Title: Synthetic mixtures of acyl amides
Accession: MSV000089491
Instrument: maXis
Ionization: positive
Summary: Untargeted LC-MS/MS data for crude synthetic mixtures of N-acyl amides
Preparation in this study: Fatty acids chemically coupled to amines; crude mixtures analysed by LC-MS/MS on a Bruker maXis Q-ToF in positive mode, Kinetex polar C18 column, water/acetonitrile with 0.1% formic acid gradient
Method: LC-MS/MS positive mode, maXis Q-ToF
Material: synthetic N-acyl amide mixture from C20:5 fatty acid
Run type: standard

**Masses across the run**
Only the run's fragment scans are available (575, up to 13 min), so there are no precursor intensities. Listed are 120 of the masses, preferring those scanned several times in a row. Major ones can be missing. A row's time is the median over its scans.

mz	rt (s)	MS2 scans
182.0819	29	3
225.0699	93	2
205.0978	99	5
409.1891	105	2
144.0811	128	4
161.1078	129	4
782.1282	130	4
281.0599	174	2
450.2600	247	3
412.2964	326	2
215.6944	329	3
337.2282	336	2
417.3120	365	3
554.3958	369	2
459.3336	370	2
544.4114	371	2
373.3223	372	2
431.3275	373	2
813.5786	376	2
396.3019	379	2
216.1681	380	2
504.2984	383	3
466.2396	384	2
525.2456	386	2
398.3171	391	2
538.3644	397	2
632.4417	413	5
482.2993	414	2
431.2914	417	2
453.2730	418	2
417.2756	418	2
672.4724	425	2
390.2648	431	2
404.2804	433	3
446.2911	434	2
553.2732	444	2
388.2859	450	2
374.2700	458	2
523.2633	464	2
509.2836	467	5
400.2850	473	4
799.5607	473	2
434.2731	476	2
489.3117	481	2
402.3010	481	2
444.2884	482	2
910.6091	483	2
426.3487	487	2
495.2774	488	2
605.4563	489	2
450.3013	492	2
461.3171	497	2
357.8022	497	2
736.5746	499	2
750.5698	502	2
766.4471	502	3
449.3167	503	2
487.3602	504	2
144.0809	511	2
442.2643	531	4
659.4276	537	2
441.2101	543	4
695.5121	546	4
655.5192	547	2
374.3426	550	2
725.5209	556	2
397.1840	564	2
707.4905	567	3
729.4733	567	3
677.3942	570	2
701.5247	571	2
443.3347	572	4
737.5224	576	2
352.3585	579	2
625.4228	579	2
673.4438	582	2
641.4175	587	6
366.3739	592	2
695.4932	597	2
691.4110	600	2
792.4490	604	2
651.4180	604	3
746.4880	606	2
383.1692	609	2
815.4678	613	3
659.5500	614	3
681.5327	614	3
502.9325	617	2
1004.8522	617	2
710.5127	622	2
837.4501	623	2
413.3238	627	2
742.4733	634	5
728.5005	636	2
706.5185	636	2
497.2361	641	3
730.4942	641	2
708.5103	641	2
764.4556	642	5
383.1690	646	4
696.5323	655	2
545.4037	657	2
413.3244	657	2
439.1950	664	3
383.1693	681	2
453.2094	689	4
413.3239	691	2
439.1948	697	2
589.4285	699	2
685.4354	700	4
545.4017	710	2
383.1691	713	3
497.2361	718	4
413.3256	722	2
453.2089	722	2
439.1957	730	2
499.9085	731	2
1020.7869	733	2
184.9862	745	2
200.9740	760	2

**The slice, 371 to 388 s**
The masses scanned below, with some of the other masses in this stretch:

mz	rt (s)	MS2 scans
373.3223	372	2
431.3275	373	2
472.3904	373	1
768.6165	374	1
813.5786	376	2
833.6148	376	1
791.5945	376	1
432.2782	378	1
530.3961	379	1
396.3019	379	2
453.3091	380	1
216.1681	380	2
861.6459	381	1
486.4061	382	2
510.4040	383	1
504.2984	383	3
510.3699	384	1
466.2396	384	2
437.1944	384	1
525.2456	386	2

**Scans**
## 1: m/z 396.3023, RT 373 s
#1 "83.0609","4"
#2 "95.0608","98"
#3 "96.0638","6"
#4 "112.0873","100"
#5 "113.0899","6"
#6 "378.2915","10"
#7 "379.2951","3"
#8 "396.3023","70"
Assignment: Lipid *NCCc1ncc[nH]1 with * = one 20:5 acyl chain (C25H37N3O, [M+H]+), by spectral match. Double-bond position and branching are not determined.
Peaks: 83.0609 C4H7N2+; 95.0608 C5H7N2+; 112.0873 C5H10N3+; 378.2915 C25H36N3+ (H2O lost); 396.3023 C25H38N3O+ (precursor)

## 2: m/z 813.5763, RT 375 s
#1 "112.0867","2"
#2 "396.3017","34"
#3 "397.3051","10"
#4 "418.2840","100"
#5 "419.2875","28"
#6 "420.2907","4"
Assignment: Comes out with scan 1, and the two masses fit one molecule, C25H37N3O, as [M+H]+ there and [2M+Na]+ here. So this ion is probably C50H74N6NaO2+.
Peaks: 396.3017 C25H38N3O+; 418.2840 C25H37N3NaO+

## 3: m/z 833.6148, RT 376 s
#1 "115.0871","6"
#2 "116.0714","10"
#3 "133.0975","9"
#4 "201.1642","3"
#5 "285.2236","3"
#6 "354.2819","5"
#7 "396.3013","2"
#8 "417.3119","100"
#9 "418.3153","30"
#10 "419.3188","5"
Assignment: Possibly a dimer of the ion at 417.3119. Fragments with one fitting formula: 133.0975 C5H13N2O2+, 116.0714 C5H10NO2+, 115.0871 C5H11N2O+.

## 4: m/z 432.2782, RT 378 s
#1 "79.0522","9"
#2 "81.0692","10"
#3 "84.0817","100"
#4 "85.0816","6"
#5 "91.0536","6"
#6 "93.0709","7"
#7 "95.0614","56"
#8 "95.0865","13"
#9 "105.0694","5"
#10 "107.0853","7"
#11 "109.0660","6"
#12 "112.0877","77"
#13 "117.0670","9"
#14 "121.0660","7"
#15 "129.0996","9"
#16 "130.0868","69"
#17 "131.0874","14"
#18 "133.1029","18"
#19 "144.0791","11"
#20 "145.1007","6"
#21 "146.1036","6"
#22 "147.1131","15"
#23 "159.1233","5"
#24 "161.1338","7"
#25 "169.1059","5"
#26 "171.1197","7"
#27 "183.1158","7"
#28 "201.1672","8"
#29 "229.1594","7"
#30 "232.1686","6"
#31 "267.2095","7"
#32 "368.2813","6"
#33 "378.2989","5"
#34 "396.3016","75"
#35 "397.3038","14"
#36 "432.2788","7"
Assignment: Mass differences fit HCl to 396.3016. Fragments with one fitting formula: 147.1131 C6H15N2O2+, 130.0868 C6H12NO2+, 107.0853 C8H11+, 95.0865 C7H11+, 84.0817 C5H10N+. Often a marker: 84.0817 (lysine or pipecolate immonium); isomers are possible.

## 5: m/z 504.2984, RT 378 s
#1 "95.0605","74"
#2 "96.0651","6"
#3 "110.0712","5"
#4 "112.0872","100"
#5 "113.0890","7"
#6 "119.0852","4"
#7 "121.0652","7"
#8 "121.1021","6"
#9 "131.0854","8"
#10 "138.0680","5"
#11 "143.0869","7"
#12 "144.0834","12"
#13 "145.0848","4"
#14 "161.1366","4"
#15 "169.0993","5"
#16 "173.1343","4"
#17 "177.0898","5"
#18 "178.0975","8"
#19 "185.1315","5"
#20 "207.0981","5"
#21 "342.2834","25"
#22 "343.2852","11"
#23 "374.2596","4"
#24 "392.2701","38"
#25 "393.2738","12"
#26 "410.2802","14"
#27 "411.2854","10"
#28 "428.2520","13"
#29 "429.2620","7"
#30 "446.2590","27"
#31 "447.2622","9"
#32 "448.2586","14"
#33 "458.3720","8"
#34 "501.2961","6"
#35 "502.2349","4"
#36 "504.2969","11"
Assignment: Fragments with one fitting formula: 131.0854 C10H11+, 121.1021 C9H13+, 121.0652 C8H9O+, 112.0872 C5H10N3+, 110.0712 C5H8N3+, 95.0605 C5H7N2+.

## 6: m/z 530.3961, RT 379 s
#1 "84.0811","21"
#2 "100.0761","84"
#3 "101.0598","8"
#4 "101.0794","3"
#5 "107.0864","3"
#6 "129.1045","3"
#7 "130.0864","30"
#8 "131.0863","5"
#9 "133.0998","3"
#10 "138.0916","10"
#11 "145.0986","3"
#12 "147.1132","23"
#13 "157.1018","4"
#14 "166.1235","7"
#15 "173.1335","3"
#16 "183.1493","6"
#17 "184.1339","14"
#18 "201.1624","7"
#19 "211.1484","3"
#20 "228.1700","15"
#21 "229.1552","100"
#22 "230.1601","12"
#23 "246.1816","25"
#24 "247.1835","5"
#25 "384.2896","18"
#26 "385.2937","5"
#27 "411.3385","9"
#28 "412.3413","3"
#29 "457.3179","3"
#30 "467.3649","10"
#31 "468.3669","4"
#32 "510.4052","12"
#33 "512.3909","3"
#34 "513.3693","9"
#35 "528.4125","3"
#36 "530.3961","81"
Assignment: Best ion formula, uncertain: C31H52N3O4+. (p = 0.87). Likely class: Carboxylic acids and derivatives.
Peaks: 84.0811 C5H10N+; 100.0761 C5H10NO+; 101.0598 C5H9O2+; 130.0864 C6H12NO2+; 131.0863 C10H11+; 138.0916 C8H12NO+; 147.1132 C6H15N2O2+; 166.1235 C10H16NO+; 183.1493 C10H19N2O+; 184.1339 C10H18NO2+; 229.1552 C11H21N2O3+; 246.1816 C11H24N3O3+; 384.2896 C25H38NO2+; 411.3385 C27H43N2O+; 467.3649 C30H47N2O2+ (CH5NO2 lost); 513.3693 C31H49N2O4+ (NH3 lost); 530.3961 C31H52N3O4+ (precursor)

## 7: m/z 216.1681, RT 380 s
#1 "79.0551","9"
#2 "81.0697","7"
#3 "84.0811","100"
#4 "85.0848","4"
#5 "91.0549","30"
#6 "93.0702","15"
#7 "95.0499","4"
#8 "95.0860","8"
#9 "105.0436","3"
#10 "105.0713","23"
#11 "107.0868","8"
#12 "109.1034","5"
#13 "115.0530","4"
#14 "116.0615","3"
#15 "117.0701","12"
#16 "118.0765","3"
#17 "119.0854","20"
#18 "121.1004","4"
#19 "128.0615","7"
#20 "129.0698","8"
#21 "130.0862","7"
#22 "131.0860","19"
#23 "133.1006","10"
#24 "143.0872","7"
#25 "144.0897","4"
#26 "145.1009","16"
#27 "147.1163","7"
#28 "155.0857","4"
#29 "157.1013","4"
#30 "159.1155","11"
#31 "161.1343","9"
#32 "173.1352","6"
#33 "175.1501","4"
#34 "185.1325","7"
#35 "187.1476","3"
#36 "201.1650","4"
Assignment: Not annotated.

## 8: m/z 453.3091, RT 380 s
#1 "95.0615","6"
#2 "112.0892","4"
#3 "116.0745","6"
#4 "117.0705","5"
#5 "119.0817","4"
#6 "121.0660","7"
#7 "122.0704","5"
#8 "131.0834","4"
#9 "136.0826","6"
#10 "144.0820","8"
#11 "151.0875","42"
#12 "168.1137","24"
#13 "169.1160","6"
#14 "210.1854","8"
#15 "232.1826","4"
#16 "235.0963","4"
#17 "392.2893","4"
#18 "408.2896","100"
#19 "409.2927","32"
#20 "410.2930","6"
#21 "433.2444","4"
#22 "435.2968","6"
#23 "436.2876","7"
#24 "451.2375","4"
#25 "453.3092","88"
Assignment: Best ion formula, uncertain: C26H42N2NaO3+. (p = 0.77).
Peaks: 95.0615 C5H7N2+; 117.0705 C9H9+; 119.0817 C4H11N2O2+; 121.0660 C8H9O+; 144.0820 C10H10N+; 151.0875 C8H11N2O+; 210.1854 C13H24NO+; 408.2896 C25H39NNaO2+ (CH3NO lost); 453.3092 C26H42N2NaO3+ (precursor)

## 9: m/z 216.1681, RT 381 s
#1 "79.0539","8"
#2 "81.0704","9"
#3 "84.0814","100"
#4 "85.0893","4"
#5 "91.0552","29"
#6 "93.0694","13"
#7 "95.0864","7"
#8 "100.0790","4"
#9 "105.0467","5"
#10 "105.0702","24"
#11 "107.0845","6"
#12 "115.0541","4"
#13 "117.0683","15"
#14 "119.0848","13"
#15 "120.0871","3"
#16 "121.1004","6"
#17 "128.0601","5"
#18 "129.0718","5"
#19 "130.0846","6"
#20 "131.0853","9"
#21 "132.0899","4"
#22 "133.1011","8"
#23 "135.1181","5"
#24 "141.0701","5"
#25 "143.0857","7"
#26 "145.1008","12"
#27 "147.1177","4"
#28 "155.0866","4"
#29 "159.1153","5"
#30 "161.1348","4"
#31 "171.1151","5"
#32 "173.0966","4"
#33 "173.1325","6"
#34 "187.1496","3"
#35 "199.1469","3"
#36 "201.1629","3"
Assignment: Not annotated.

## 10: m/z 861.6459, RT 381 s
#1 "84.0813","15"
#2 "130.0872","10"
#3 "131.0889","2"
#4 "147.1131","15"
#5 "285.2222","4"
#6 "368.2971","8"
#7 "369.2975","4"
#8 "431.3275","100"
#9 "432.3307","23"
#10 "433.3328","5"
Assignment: Possibly a dimer of the ion at 431.3275. Fragments with one fitting formula: 147.1131 C6H15N2O2+, 130.0872 C6H12NO2+, 84.0813 C5H10N+.

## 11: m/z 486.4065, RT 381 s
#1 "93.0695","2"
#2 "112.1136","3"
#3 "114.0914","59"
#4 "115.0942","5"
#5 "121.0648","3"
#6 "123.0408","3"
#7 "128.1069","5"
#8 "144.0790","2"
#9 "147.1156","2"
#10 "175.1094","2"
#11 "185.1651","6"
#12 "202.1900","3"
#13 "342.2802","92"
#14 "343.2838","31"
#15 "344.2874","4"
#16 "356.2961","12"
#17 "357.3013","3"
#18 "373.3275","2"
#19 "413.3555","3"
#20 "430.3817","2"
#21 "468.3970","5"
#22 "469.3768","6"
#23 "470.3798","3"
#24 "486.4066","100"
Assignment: Likely formula C30H51N3O2 ([M+H]+, ion C30H52N3O2+). (p = 0.88).
Candidates for C30H51N3O2 [M+H]+, with the chance of each: CCC=CCC=CCC=CCC=CCC=CCCCC(=O)NCCCCNCCCNC(=O)CC (in silico), p=0.17; other, p=0.83
Peaks: 114.0914 C6H12NO+; 128.1069 C7H14NO+; 185.1651 C10H21N2O+; 342.2802 C23H36NO+; 356.2961 C24H38NO+; 468.3970 C30H50N3O+ (H2O lost); 486.4066 C30H52N3O2+ (precursor)

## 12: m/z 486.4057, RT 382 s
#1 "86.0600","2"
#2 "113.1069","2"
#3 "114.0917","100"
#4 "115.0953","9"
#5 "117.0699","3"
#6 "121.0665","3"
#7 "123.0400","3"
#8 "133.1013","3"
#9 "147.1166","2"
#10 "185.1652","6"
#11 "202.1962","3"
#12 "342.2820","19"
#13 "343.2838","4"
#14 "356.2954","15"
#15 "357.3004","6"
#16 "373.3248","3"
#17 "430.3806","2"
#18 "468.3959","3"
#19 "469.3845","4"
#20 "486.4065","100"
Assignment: Likely formula C30H51N3O2 ([M+H]+, ion C30H52N3O2+). (p = 0.88).
Candidates for C30H51N3O2 [M+H]+, with the chance of each: CCC=CCC=CCC=CCC=CCC=CCCCC(=O)NCCCCNCCCNC(=O)CC (in silico), p=0.17; other, p=0.83
Peaks: 114.0917 C6H12NO+; 185.1652 C10H21N2O+; 356.2954 C24H38NO+; 486.4065 C30H52N3O2+ (precursor)

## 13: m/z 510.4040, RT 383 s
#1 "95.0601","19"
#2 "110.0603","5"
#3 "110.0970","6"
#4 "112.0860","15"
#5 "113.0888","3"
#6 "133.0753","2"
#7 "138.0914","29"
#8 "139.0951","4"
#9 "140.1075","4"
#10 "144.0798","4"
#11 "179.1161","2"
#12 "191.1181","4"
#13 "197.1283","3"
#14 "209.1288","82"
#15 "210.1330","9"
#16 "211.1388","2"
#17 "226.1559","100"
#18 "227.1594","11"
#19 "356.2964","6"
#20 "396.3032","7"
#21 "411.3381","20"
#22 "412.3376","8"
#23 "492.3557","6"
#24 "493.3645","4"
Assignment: Fragments with one fitting formula: 110.0970 C7H12N+, 95.0601 C5H7N2+.

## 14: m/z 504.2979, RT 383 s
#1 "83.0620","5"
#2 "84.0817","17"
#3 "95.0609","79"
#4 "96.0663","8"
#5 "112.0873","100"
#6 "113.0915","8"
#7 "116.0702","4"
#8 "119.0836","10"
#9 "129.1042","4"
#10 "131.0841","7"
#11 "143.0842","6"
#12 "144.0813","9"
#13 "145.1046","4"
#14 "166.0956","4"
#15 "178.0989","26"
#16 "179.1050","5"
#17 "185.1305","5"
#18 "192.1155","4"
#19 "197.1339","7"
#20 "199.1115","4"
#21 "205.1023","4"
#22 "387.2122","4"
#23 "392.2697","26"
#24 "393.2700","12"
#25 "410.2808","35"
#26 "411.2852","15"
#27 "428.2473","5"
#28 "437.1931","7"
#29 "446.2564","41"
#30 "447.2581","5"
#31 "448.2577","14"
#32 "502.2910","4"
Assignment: Fragments with one fitting formula: 144.0813 C10H10N+, 112.0873 C5H10N3+, 95.0609 C5H7N2+, 84.0817 C5H10N+. Often a marker: 84.0817 (lysine or pipecolate immonium); isomers are possible.

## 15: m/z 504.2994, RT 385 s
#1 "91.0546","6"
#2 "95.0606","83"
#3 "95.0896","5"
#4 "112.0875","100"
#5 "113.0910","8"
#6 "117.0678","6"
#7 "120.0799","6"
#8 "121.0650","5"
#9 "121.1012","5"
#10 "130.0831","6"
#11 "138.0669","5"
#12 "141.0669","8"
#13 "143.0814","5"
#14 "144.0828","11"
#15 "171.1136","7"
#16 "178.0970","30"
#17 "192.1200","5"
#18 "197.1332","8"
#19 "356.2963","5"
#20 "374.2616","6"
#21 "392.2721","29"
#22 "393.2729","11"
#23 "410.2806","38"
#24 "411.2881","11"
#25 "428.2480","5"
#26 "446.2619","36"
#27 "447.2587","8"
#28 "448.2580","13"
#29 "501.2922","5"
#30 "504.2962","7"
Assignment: Fragments with one fitting formula: 171.1136 C8H15N2O2+, 143.0814 C6H11N2O2+, 121.0650 C8H9O+, 95.0606 C5H7N2+, 91.0546 C7H7+.

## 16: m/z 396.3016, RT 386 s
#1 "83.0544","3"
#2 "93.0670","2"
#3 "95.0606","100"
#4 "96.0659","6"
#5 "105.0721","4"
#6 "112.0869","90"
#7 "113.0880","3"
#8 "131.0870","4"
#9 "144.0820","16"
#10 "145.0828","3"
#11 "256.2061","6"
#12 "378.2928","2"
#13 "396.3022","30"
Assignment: Ion formula C25H38N3O+; adduct and structure open. (p = 1.00). Likely class: Fatty Acyls.
Peaks: 95.0606 C5H7N2+; 112.0869 C5H10N3+; 144.0820 C10H10N+; 256.2061 C18H26N+; 396.3022 C25H38N3O+ (precursor)

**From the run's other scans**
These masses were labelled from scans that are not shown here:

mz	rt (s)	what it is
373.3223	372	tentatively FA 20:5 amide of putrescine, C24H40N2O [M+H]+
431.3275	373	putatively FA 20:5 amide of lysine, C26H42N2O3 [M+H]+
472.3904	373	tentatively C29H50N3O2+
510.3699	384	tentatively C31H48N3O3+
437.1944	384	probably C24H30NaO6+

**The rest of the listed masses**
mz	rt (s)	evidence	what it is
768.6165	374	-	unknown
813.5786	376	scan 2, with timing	probably [2M+Na]+ of the molecule that gives 396.3019 (C25H37N3O)
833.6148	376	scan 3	unknown
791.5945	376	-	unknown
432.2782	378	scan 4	unknown
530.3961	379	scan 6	tentatively C31H52N3O4+
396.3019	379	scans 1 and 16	probably C25H37N3O [M+H]+
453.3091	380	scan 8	tentatively C26H42N2NaO3+
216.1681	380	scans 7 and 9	unknown
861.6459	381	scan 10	unknown
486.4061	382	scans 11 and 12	probably C30H51N3O2 [M+H]+
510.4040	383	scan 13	unknown
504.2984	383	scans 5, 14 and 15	unknown
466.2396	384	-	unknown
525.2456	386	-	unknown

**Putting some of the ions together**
- At 379 s, 2 masses probably come from one molecule, C25H37N3O: 396.3019 [M+H]+ and 813.5786 [2M+Na]+.